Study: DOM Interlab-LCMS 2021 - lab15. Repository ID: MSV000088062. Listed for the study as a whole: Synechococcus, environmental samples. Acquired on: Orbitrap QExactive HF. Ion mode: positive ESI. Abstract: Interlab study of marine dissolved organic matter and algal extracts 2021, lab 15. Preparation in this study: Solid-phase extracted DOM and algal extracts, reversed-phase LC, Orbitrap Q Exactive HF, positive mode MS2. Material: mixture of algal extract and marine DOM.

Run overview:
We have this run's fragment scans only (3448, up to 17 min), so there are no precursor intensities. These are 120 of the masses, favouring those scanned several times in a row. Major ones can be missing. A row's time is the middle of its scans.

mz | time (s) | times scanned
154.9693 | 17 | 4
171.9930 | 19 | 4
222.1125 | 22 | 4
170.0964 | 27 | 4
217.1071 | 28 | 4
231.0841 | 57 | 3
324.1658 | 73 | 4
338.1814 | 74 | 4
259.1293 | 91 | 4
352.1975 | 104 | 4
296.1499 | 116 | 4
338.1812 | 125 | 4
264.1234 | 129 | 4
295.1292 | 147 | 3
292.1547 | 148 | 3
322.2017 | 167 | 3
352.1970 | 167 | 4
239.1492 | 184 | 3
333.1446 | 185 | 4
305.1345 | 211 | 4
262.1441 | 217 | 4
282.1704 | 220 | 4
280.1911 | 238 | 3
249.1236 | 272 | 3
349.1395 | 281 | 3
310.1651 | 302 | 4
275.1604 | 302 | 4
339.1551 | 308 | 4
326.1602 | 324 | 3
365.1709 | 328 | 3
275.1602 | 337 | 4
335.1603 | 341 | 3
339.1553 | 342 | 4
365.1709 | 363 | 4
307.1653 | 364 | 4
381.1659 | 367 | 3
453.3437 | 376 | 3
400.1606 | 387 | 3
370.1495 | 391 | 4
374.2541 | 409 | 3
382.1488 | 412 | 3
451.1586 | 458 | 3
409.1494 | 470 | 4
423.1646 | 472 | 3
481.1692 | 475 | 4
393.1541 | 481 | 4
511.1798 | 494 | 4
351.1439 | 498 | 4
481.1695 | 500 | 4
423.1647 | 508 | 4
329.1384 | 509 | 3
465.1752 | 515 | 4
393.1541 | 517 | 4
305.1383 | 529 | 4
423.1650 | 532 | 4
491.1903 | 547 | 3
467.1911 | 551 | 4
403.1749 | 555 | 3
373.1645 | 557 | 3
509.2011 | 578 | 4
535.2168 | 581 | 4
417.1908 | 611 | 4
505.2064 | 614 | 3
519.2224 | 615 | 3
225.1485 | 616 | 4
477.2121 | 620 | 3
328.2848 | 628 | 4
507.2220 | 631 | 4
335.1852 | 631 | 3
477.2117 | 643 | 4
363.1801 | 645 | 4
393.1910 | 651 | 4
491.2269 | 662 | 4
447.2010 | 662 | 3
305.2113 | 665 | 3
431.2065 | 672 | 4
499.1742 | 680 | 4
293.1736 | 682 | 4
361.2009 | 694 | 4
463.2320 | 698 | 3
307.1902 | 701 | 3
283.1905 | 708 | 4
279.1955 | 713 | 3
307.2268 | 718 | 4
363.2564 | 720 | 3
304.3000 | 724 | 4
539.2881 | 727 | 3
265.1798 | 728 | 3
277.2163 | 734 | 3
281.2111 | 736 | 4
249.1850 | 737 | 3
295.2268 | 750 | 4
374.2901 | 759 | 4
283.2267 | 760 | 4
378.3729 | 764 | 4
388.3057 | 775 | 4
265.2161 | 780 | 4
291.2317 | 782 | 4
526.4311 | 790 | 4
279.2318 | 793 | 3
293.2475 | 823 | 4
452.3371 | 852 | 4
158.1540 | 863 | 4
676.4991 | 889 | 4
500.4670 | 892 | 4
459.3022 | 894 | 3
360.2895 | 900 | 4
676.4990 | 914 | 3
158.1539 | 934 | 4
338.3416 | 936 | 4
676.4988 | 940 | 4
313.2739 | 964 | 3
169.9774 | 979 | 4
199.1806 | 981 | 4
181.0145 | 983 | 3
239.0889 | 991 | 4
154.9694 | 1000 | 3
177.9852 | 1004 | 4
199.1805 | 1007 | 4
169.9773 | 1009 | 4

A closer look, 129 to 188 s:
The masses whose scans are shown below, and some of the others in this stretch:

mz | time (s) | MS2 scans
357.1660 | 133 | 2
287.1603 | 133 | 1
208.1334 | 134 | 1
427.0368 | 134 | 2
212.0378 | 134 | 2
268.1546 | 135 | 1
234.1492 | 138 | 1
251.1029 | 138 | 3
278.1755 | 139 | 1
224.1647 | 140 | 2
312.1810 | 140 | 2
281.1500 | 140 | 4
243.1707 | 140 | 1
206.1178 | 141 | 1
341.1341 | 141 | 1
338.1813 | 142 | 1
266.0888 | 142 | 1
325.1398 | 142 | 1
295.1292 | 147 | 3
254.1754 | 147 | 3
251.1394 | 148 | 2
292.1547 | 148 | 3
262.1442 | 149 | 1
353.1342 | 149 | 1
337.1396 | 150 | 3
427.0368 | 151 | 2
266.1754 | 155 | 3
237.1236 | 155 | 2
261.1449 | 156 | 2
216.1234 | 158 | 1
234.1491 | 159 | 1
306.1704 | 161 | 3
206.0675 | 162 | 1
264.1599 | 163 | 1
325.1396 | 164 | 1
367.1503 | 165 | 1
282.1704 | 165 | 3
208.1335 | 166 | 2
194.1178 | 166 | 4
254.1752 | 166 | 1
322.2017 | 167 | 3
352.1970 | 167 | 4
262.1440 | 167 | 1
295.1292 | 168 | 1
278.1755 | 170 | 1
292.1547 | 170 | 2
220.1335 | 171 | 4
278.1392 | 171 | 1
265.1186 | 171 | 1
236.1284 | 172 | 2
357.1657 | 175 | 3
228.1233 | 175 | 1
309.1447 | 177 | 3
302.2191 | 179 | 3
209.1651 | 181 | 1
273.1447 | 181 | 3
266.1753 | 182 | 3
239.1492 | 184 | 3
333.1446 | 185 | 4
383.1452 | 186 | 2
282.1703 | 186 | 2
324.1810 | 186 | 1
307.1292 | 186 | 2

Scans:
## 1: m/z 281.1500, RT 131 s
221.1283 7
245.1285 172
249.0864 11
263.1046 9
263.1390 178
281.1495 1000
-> The ion is C14H21N2O4+. Estimated probability 0.99.
Structure candidates for C14H20N2O4 [M+H]+, most likely first: 0.16 NCCCC(NC(Cc1ccccc1)C(=O)O)C(=O)O; 0.09 2,5-bis(propylamino)terephthalic acid, CCCNc1cc(C(=O)O)c(NCCC)cc1C(=O)O; 0.75 none of these
Peaks: 281.1495 = C14H21N2O4+ (precursor); 263.1390 = C14H19N2O3+ (H2O lost); 245.1285 = C14H17N2O2+ (2 H2O lost); 221.1283 = C12H17N2O2+ (C2H4O2 lost)

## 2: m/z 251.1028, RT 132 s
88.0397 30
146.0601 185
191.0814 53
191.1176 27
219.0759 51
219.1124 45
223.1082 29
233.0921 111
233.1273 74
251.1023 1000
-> The ion is C12H15N2O4+. Estimated probability 0.98.
Peaks: 251.1023 = C12H15N2O4+ (precursor); 233.0921 = C12H13N2O3+ (H2O lost); 223.1082 = C11H15N2O3+ (CO lost); 219.0759 = C11H11N2O3+ (CH4O lost); 191.0814 = C10H11N2O2+ (C2H4O2 lost); 146.0601 = C9H8NO+; 88.0397 = C3H6NO2+

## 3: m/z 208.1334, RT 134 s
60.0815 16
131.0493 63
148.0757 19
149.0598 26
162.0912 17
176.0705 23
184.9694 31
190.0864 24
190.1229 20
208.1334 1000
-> The ion is C12H18NO2+. Estimated probability 1.00.
Peaks: 208.1334 = C12H18NO2+ (precursor); 190.1229 = C12H16NO+ (H2O lost); 162.0912 = C10H12NO+ (C2H6O lost); 149.0598 = C9H9O2+ (C3H9N lost); 148.0757 = C9H10NO+ (C3H8O lost); 131.0493 = C9H7O+; 60.0815 = C3H10N+

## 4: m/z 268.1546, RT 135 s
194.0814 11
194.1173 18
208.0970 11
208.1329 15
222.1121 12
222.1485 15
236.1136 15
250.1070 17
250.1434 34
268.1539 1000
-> Likely formula C14H21NO4 ([M+H]+, ion C14H22NO4+). Estimated probability 0.71.
Structure candidates for C14H21NO4 [M+H]+, most likely first: 0.04 Aspersitin, CCC(C)C(=O)C1=C(N)C(C)(O)C(=O)C(C)=C1OC; 0.03 CC(C)CC(NCCc1ccc(O)c(O)c1)C(=O)O; 0.03 3-(3,4-dihydroxyphenyl)-2-(pentylamino)propanoic acid, CCCCCNC(Cc1ccc(O)c(O)c1)C(=O)O; 0.90 none of these
Peaks: 268.1539 = C14H22NO4+ (precursor); 250.1434 = C14H20NO3+ (H2O lost); 222.1485 = C13H20NO2+ (CH2O2 lost); 222.1121 = C12H16NO3+ (C2H6O lost); 208.1329 = C12H18NO2+ (C2H4O2 lost); 208.0970 = C11H14NO3+ (C3H8O lost); 194.1173 = C11H16NO2+ (C3H6O2 lost); 194.0814 = C10H12NO3+ (C4H10O lost)

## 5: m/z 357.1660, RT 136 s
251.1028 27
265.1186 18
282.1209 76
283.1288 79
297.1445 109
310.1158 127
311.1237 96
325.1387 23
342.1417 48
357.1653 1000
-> Tentative composition C16H25N2O7+. Estimated probability 0.55.
Peaks: 357.1653 = C16H25N2O7+ (precursor); 342.1417 = C15H22N2O7+•; 325.1387 = C15H21N2O6+ (CH4O lost); 311.1237 = C14H19N2O6+ (C2H6O lost); 310.1158 = C14H18N2O6+•; 297.1445 = C14H21N2O5+ (C2H4O2 lost); 283.1288 = C13H19N2O5+ (C3H6O2 lost); 282.1209 = C13H18N2O5+•; 265.1186 = C13H17N2O4+ (C3H8O3 lost); 251.1028 = C12H15N2O4+

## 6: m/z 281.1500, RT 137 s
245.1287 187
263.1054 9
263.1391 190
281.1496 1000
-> The ion is C14H21N2O4+. Estimated probability 0.99.
Structure candidates for C14H20N2O4 [M+H]+, most likely first: 0.16 NCCCC(NC(Cc1ccccc1)C(=O)O)C(=O)O; 0.09 2,5-bis(propylamino)terephthalic acid, CCCNc1cc(C(=O)O)c(NCCC)cc1C(=O)O; 0.75 none of these
Peaks: 281.1496 = C14H21N2O4+ (precursor); 263.1391 = C14H19N2O3+ (H2O lost); 245.1287 = C14H17N2O2+ (2 H2O lost)

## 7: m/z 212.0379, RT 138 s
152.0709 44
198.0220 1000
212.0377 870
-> Formula candidates: C9H10NO3S+, score 0.91. Top candidate: [M+H]+ of C9H9NO3S. If C9H10NO3S+: peaks explained: 198.0220 C8H8NO3S+, 152.0709 C8H10NO2+. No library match.

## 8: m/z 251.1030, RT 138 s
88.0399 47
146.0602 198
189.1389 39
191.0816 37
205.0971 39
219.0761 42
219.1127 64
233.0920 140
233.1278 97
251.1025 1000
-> The ion is C12H15N2O4+. Estimated probability 0.98.
Peaks: 251.1025 = C12H15N2O4+ (precursor); 233.0920 = C12H13N2O3+ (H2O lost); 219.0761 = C11H11N2O3+ (CH4O lost); 205.0971 = C11H13N2O2+ (CH2O2 lost); 191.0816 = C10H11N2O2+ (C2H4O2 lost); 146.0602 = C9H8NO+; 88.0399 = C3H6NO2+

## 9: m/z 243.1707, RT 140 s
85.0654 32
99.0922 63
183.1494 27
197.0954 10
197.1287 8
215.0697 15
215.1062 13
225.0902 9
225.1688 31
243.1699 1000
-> Losses from the precursor: C2H6O to 197.1287, C2H4O2 to 183.1494. Small ions: 99.0922 C5H11N2+, 85.0654 C5H9O+. No confident formula. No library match.

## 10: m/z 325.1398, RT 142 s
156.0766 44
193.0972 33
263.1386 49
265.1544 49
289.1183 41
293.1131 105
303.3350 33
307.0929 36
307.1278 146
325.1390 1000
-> Tentative composition C15H21N2O6+. Estimated probability 0.81.
Peaks: 325.1390 = C15H21N2O6+ (precursor); 293.1131 = C14H17N2O5+ (CH4O lost); 289.1183 = C15H17N2O4+ (2 H2O lost); 263.1386 = C14H19N2O3+ (CH2O3 lost); 193.0972 = C10H13N2O2+

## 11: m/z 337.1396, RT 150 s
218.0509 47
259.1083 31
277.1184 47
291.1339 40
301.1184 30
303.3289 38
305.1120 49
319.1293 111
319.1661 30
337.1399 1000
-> Tentative composition C16H21N2O6+. Estimated probability 0.81.
Peaks: 337.1399 = C16H21N2O6+ (precursor); 319.1293 = C16H19N2O5+ (H2O lost); 301.1184 = C16H17N2O4+ (2 H2O lost); 291.1339 = C15H19N2O4+ (CH2O2 lost); 277.1184 = C14H17N2O4+ (C2H4O2 lost); 259.1083 = C14H15N2O3+ (C2H6O3 lost)

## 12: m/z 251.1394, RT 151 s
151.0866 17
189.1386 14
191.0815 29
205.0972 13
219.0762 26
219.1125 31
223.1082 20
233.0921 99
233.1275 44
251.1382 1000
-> Tentative composition C13H19N2O3+.

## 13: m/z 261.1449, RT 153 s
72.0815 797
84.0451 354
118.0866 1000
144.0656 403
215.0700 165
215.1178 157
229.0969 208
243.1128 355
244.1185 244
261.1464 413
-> Likely formula C11H20N2O5 ([M+H]+, ion C11H21N2O5+). Estimated probability 0.83.
Peaks: 261.1464 = C11H21N2O5+ (precursor); 244.1185 = C11H18NO5+ (NH3 lost); 144.0656 = C6H10NO3+; 118.0866 = C5H12NO2+; 84.0451 = C4H6NO+; 72.0815 = C4H10N+

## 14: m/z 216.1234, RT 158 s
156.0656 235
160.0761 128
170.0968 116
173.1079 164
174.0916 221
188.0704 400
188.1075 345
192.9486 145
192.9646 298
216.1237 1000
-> The ion is C10H18NO4+. This scan alone may not settle the call.

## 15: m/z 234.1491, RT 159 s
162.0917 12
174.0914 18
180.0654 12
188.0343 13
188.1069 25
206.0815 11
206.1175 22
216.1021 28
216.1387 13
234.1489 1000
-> The ion is C14H20NO2+. Estimated probability 0.95.
Peaks: 234.1489 = C14H20NO2+ (precursor); 216.1387 = C14H18NO+ (H2O lost); 206.1175 = C12H16NO2+ (C2H4 lost); 188.1069 = C12H14NO+ (C2H6O lost); 174.0914 = C11H12NO+ (C3H8O lost); 162.0917 = C10H12NO+ (C4H8O lost)

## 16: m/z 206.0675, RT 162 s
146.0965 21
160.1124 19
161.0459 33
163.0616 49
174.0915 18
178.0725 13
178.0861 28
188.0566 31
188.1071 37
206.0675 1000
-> Tentative composition C8H8N5O2+. This spectrum alone may not be enough to confirm it.

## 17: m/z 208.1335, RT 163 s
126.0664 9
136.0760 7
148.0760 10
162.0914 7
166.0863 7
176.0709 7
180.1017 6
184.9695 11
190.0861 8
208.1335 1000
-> Tentative composition C12H18NO2+. This spectrum alone may not be enough to confirm it.

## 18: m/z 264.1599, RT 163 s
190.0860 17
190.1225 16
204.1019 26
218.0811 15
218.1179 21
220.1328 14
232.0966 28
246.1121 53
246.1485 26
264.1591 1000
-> Likely formula C15H21NO3 ([M+H]+, ion C15H22NO3+).

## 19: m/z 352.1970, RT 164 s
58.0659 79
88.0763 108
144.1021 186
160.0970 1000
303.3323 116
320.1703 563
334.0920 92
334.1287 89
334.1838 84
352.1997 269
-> Tentative composition C15H30NO8+. Estimated probability 0.52.
Peaks: 352.1997 = C15H30NO8+ (precursor); 320.1703 = C14H26NO7+ (CH4O lost); 160.0970 = C7H14NO3+; 144.1021 = C7H14NO2+; 88.0763 = C4H10NO+; 58.0659 = C3H8N+

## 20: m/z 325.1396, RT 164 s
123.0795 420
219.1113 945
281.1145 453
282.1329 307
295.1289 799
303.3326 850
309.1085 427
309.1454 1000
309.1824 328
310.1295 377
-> Tentative composition C15H21N2O6+. This scan alone may not settle the call.

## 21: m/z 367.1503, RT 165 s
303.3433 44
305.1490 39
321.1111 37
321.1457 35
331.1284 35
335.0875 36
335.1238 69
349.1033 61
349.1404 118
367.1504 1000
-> Tentative composition C17H23N2O7+. Estimated probability 0.70.
Peaks: 367.1504 = C17H23N2O7+ (precursor); 349.1404 = C17H21N2O6+ (H2O lost); 335.1238 = C16H19N2O6+ (CH4O lost); 331.1284 = C17H19N2O5+ (2 H2O lost); 321.1457 = C16H21N2O5+ (CH2O2 lost); 305.1490 = C16H21N2O4+ (CH2O3 lost)

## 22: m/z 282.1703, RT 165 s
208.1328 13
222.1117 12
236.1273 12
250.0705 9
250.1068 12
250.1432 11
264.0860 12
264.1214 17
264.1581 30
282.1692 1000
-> Likely formula C15H23NO4 ([M+H]+, ion C15H24NO4+).

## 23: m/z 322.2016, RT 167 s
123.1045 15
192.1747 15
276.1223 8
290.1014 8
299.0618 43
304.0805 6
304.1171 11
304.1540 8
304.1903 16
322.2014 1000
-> Tentative composition C18H28NO4+. This spectrum alone may not be enough to confirm it.

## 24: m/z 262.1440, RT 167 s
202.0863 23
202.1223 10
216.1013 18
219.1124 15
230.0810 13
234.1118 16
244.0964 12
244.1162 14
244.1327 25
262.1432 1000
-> The ion is C15H20NO3+.

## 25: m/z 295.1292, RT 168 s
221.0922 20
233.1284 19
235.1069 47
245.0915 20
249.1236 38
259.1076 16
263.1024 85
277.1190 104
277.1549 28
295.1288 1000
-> Likely formula C14H18N2O5 ([M+H]+, ion C14H19N2O5+). Estimated probability 0.75.
Peaks: 295.1288 = C14H19N2O5+ (precursor); 277.1190 = C14H17N2O4+ (H2O lost); 263.1024 = C13H15N2O4+ (CH4O lost); 259.1076 = C14H15N2O3+ (2 H2O lost); 249.1236 = C13H17N2O3+ (CH2O2 lost); 233.1284 = C13H17N2O2+ (CH2O3 lost); 221.0922 = C11H13N2O3+ (C3H6O2 lost)

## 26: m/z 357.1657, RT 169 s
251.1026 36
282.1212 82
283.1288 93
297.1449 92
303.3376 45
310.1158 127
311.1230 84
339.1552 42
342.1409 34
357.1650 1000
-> Tentative composition C16H25N2O7+. Estimated probability 0.55.
Peaks: 357.1650 = C16H25N2O7+ (precursor); 339.1552 = C16H23N2O6+ (H2O lost); 310.1158 = C14H18N2O6+•; 297.1449 = C14H21N2O5+ (C2H4O2 lost); 283.1288 = C13H19N2O5+ (C3H6O2 lost); 282.1212 = C13H18N2O5+•; 251.1026 = C12H15N2O4+

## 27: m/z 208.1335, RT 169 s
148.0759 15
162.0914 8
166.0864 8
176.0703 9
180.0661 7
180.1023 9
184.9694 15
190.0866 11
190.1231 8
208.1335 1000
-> Tentative composition C12H18NO2+. This spectrum alone may not be enough to confirm it. Estimated probability 0.84.
Peaks: 208.1335 = C12H18NO2+ (precursor); 190.1231 = C12H16NO+ (H2O lost); 180.1023 = C10H14NO2+ (C2H4 lost); 166.0864 = C9H12NO2+ (C3H6 lost); 162.0914 = C10H12NO+ (C2H6O lost); 148.0759 = C9H10NO+ (C3H8O lost)

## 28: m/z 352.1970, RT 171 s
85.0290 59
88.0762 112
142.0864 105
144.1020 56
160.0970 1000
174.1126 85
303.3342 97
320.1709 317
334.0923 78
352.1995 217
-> Tentative composition C15H30NO8+. Estimated probability 0.52.
Peaks: 352.1995 = C15H30NO8+ (precursor); 320.1709 = C14H26NO7+ (CH4O lost); 174.1126 = C8H16NO3+; 160.0970 = C7H14NO3+; 144.1020 = C7H14NO2+; 142.0864 = C7H12NO2+; 88.0762 = C4H10NO+; 85.0290 = C4H5O2+

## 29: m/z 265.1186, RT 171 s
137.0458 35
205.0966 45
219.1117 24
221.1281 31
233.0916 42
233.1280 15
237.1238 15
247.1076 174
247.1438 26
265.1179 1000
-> Tentative composition C13H17N2O4+. This spectrum alone may not be enough to confirm it. Estimated probability 0.59.
Peaks: 265.1179 = C13H17N2O4+ (precursor); 247.1076 = C13H15N2O3+ (H2O lost); 237.1238 = C12H17N2O3+ (CO lost); 233.0916 = C12H13N2O3+ (CH4O lost); 221.1281 = C12H17N2O2+ (CO2 lost); 205.0966 = C11H13N2O2+ (C2H4O2 lost)

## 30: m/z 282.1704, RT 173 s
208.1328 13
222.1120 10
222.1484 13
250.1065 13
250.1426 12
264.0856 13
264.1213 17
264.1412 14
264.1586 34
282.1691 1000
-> Likely formula C15H23NO4 ([M+H]+, ion C15H24NO4+).

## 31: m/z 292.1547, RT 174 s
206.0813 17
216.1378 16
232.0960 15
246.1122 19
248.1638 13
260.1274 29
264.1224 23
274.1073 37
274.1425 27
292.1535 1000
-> The ion is C16H22NO4+.

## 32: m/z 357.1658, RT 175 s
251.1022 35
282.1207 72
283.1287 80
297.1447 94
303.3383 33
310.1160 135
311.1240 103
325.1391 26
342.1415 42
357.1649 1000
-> Tentative composition C16H25N2O7+. Estimated probability 0.55.
Peaks: 357.1649 = C16H25N2O7+ (precursor); 342.1415 = C15H22N2O7+•; 325.1391 = C15H21N2O6+ (CH4O lost); 311.1240 = C14H19N2O6+ (C2H6O lost); 310.1160 = C14H18N2O6+•; 297.1447 = C14H21N2O5+ (C2H4O2 lost); 283.1287 = C13H19N2O5+ (C3H6O2 lost); 282.1207 = C13H18N2O5+•; 251.1022 = C12H15N2O4+

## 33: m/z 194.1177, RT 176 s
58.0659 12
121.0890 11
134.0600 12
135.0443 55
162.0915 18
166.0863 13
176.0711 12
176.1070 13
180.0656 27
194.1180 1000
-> Likely formula C11H15NO2 ([M+H]+, ion C11H16NO2+). Estimated probability 0.76.
Peaks: 194.1180 = C11H16NO2+ (precursor); 176.1070 = C11H14NO+ (H2O lost); 166.0863 = C9H12NO2+ (C2H4 lost); 162.0915 = C10H12NO+ (CH4O lost); 135.0443 = C8H7O2+ (C3H9N lost); 134.0600 = C8H8NO+ (C3H8O lost); 121.0890 = C8H11N+•; 58.0659 = C3H8N+

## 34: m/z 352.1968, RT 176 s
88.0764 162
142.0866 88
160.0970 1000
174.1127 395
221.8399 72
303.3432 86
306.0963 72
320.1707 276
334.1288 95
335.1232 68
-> Likely formula C15H29NO8 ([M+H]+, ion C15H30NO8+). Estimated probability 0.73.
Structure candidates for C15H29NO8 [M+H]+, most likely first: 0.11 COC1OC(CO)C(OC2OC(CO)C(C)C(O)C2N)C(O)C1C; 0.89 none of these
Peaks: 320.1707 = C14H26NO7+ (CH4O lost); 174.1127 = C8H16NO3+; 160.0970 = C7H14NO3+; 142.0866 = C7H12NO2+; 88.0764 = C4H10NO+

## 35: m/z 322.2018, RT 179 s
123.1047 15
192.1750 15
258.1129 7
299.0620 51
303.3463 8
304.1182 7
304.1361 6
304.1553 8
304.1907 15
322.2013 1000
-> Tentative composition C18H28NO4+. This spectrum alone may not be enough to confirm it.

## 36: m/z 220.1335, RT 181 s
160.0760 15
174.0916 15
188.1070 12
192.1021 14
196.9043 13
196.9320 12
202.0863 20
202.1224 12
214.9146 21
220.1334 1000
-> The ion is C13H18NO2+. Estimated probability 0.95.
Peaks: 220.1334 = C13H18NO2+ (precursor); 202.1224 = C13H16NO+ (H2O lost); 192.1021 = C11H14NO2+ (C2H4 lost); 188.1070 = C12H14NO+ (CH4O lost); 174.0916 = C11H12NO+ (C2H6O lost); 160.0760 = C10H10NO+ (C3H8O lost)

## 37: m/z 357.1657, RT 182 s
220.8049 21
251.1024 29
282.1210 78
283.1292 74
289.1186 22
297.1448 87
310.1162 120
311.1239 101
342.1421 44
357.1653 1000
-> Tentative composition C16H25N2O7+. Estimated probability 0.55.
Peaks: 357.1653 = C16H25N2O7+ (precursor); 342.1421 = C15H22N2O7+•; 311.1239 = C14H19N2O6+ (C2H6O lost); 310.1162 = C14H18N2O6+•; 297.1448 = C14H21N2O5+ (C2H4O2 lost); 289.1186 = C15H17N2O4+; 283.1292 = C13H19N2O5+ (C3H6O2 lost); 282.1210 = C13H18N2O5+•; 251.1024 = C12H15N2O4+

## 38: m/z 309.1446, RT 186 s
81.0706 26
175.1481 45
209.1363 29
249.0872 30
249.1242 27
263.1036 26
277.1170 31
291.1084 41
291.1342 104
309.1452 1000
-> Likely formula C15H20N2O5 ([M+H]+, ion C15H21N2O5+). Estimated probability 0.78.
Peaks: 309.1452 = C15H21N2O5+ (precursor); 291.1342 = C15H19N2O4+ (H2O lost); 263.1036 = C13H15N2O4+ (C2H6O lost); 249.1242 = C13H17N2O3+ (C2H4O2 lost); 249.0872 = C12H13N2O4+ (C3H8O lost); 175.1481 = C13H19+; 81.0706 = C6H9+

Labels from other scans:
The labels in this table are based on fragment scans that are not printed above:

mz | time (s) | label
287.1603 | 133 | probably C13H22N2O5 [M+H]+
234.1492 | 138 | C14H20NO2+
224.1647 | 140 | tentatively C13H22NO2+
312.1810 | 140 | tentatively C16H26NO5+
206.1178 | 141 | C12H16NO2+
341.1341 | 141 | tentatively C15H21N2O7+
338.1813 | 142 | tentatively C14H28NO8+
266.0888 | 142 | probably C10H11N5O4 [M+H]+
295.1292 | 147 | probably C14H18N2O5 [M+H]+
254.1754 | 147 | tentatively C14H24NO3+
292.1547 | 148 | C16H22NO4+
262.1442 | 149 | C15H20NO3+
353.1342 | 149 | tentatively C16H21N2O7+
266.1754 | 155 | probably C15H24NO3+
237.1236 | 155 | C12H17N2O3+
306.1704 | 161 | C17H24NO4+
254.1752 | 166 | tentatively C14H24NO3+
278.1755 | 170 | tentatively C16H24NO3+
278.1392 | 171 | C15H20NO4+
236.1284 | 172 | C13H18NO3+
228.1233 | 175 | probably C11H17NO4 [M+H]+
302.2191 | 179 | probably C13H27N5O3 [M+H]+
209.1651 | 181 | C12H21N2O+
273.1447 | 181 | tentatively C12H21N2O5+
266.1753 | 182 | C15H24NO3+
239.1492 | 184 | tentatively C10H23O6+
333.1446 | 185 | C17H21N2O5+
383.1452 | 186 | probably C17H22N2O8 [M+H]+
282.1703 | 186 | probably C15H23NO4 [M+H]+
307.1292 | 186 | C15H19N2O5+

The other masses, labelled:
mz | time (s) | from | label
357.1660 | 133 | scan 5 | tentatively C16H25N2O7+
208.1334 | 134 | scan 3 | C12H18NO2+
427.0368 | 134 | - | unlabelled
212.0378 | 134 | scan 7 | unlabelled
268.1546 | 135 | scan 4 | probably C14H21NO4 [M+H]+
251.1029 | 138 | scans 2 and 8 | C12H15N2O4+
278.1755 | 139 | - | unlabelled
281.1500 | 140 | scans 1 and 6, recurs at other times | C14H21N2O4+ (perhaps background, or a peak's tail)
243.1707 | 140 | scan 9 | unlabelled
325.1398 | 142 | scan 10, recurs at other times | tentatively C15H21N2O6+ (perhaps background, or a peak's tail)
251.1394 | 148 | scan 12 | tentatively C13H19N2O3+
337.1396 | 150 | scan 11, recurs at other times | tentatively C16H21N2O6+ (perhaps background, or a peak's tail)
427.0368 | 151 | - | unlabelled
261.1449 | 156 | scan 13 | probably C11H20N2O5 [M+H]+
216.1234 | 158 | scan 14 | probably C10H18NO4+
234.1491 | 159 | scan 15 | C14H20NO2+
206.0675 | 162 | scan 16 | tentatively C8H8N5O2+
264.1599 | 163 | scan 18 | probably C15H21NO3 [M+H]+
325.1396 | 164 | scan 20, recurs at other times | tentatively C15H21N2O6+ (perhaps background, or a peak's tail)
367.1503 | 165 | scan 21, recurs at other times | tentatively C17H23N2O7+ (perhaps background, or a peak's tail)
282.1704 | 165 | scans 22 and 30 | probably C15H23NO4 [M+H]+
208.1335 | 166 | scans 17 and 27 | tentatively C12H18NO2+
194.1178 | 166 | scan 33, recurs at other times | probably C11H15NO2 [M+H]+ (perhaps background, or a peak's tail)
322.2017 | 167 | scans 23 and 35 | tentatively C18H28NO4+
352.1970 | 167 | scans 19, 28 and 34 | probably C15H29NO8 [M+H]+
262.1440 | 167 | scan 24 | probably C15H20NO3+
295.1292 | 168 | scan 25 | probably C14H18N2O5 [M+H]+
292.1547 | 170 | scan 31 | probably C16H22NO4+
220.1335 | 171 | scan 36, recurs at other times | C13H18NO2+ (perhaps background, or a peak's tail)
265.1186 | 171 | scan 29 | tentatively C13H17N2O4+
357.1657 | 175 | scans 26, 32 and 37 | tentatively C16H25N2O7+
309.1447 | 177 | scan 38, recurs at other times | probably C15H20N2O5 [M+H]+ (perhaps background, or a peak's tail)
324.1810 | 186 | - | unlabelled